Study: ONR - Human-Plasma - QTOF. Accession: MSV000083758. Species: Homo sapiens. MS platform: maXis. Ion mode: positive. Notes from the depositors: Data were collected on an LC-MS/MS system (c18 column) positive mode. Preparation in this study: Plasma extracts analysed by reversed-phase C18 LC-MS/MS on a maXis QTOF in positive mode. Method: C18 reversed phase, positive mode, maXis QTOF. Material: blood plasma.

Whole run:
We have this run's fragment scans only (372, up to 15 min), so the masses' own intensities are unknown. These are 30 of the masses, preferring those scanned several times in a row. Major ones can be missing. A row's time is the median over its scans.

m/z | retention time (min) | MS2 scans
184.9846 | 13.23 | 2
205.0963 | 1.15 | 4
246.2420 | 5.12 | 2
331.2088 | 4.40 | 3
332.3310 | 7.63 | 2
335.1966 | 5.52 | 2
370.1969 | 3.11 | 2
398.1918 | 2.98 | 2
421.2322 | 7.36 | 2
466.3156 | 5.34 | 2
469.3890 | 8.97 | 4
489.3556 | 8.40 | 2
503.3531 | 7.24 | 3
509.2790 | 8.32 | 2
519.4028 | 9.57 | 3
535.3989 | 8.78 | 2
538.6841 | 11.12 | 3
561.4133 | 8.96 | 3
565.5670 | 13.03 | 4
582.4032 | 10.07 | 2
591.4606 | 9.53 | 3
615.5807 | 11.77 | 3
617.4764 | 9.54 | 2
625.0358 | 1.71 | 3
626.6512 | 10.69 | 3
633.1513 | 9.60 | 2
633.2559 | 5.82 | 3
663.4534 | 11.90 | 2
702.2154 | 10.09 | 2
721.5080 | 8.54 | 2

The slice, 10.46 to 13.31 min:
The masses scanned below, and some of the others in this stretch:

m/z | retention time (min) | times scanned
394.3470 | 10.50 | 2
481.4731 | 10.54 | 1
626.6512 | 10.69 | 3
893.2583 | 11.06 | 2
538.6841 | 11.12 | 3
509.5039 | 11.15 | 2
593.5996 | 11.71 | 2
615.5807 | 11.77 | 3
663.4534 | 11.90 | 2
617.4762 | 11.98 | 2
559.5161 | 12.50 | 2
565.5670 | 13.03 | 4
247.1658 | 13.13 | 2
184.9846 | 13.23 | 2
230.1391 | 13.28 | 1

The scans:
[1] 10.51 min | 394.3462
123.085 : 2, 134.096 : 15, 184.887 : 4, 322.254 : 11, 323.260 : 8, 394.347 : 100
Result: Tentatively DODPA, CC(C)(C)CC(C)(C)c1ccc(Nc2ccc(C(C)(C)CC(C)(C)C)cc2)cc1 (C28H43N, [M+H]+).
Possible structures for C28H43N [M+H]+ (probability): DODPA, CC(C)(C)CC(C)(C)c1ccc(Nc2ccc(C(C)(C)CC(C)(C)C)cc2)cc1 56% | CCC(C)(C)C(C)(C)c1ccc(Nc2ccc(C(C)(C)C(C)(C)CC)cc2)cc1 3% | other 41%
Fragment ions: 394.347: C28H44N+ (precursor) | 323.260: C23H33N+• | 134.096: C9H12N+

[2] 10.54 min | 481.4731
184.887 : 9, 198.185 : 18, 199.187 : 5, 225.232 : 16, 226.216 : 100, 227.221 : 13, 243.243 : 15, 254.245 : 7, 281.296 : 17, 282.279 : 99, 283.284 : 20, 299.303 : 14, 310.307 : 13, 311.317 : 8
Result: Likely formula C30H60N2O2 ([M+H]+, ion C30H61N2O2+).
Possible structures for C30H60N2O2 [M+H]+ (probability): CCCCCCCCCCCCCCCC(=O)NCCNC(=O)CCCCCCCCCCC (in silico) 18% | other 82%
Fragment ions: 310.307: C20H40NO+ | 299.303: C18H39N2O+ | 282.279: C18H36NO+ | 254.245: C16H32NO+ | 243.243: C14H31N2O+ | 226.216: C14H28NO+ | 225.232: C14H29N2+ | 198.185: C12H24NO+

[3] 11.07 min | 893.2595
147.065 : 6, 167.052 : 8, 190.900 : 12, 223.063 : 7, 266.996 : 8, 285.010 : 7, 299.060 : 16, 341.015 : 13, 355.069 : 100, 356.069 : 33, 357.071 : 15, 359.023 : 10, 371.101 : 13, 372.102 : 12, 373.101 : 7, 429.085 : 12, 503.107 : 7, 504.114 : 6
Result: Reads as siloxane background ion.

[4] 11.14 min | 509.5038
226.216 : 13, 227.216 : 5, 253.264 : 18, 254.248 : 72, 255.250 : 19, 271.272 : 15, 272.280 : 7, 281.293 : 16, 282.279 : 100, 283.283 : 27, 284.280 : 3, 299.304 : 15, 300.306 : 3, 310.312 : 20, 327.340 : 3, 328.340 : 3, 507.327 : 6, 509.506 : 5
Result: [M+H]+ of C32H64N2O2; a weak lead is N-[2-(tetradecanoylamino)ethyl]hexadecanamide, CCCCCCCCCCCCCCCC(=O)NCCNC(=O)CCCCCCCCCCCCC or something close to it. Likely class: Fatty Acyls.
Fragment ions: 509.506: C32H65N2O2+ (precursor) | 299.304: C18H39N2O+ | 282.279: C18H36NO+ | 281.293: C18H37N2+ | 271.272: C16H35N2O+ | 254.248: C16H32NO+ | 253.264: C16H33N2+ | 226.216: C14H28NO+

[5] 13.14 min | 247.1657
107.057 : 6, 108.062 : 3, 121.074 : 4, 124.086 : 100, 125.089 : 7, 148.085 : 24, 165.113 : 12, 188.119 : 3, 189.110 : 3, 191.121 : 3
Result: Ion formula C12H19N6+; adduct and structure open. This ion alone may not settle the call.
Fragment ions: 165.113: C8H13N4+ loss of C4H6N2 | 124.086: C6H10N3+ | 121.074: C7H9N2+

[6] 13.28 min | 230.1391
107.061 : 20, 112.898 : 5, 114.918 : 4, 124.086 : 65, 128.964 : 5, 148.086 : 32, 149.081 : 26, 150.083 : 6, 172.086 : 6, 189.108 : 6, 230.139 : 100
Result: Ion formula C12H16N5+; adduct and structure open. Likely class: Diazines.
Fragment ions: 230.139: C12H16N5+ (precursor) | 172.086: C10H10N3+ loss of C2H6N2 | 149.081: C7H9N4+ loss of C5H7N | 148.086: C8H10N3+ loss of C4H6N2 | 124.086: C6H10N3+

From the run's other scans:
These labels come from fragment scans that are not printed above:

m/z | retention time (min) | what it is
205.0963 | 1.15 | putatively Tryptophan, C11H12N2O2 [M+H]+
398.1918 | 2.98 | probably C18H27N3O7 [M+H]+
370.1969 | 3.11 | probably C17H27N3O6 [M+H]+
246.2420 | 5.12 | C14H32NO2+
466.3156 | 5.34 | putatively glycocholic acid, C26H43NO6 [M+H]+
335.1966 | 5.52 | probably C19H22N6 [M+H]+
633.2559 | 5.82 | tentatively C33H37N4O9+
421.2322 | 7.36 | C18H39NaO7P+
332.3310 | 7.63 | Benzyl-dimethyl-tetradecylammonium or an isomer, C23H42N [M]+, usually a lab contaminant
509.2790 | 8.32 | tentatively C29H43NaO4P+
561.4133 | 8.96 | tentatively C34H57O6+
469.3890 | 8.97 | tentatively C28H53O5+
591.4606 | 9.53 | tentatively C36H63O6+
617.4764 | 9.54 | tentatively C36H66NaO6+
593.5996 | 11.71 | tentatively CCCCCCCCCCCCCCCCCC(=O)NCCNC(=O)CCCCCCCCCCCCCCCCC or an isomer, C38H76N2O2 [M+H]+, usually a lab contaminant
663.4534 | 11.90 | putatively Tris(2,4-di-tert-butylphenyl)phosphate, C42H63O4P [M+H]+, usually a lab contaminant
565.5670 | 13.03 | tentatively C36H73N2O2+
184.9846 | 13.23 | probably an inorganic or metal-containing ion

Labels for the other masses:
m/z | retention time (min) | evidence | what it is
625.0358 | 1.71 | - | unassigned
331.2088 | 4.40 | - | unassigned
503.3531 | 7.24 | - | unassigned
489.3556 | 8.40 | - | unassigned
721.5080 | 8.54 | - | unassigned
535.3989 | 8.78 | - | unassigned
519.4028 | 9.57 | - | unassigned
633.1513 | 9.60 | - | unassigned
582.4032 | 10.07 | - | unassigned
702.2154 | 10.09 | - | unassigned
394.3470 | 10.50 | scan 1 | tentatively DODPA, C28H43N [M+H]+, usually a lab contaminant
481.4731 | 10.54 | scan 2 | probably C30H60N2O2 [M+H]+
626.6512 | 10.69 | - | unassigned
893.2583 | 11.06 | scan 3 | probably a siloxane background ion
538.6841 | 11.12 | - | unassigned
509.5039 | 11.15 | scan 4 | tentatively N-[2-(tetradecanoylamino)ethyl]hexadecanamide or an isomer, C32H64N2O2 [M+H]+, usually a lab contaminant
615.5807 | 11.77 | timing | probably [M+Na]+ of the molecule that gives 593.5996 (C38H76N2O2), usually a lab contaminant
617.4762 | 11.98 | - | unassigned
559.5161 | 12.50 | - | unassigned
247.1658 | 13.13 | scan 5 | probably C12H19N6+
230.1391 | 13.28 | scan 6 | C12H16N5+

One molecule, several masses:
- At 11.71 min, 2 masses probably come from one molecule, tentatively CCCCCCCCCCCCCCCCCC(=O)NCCNC(=O)CCCCCCCCCCCCCCCCC or an isomer (C38H76N2O2), usually a lab contaminant: 593.5996 [M+H]+ and 615.5807 [M+Na]+.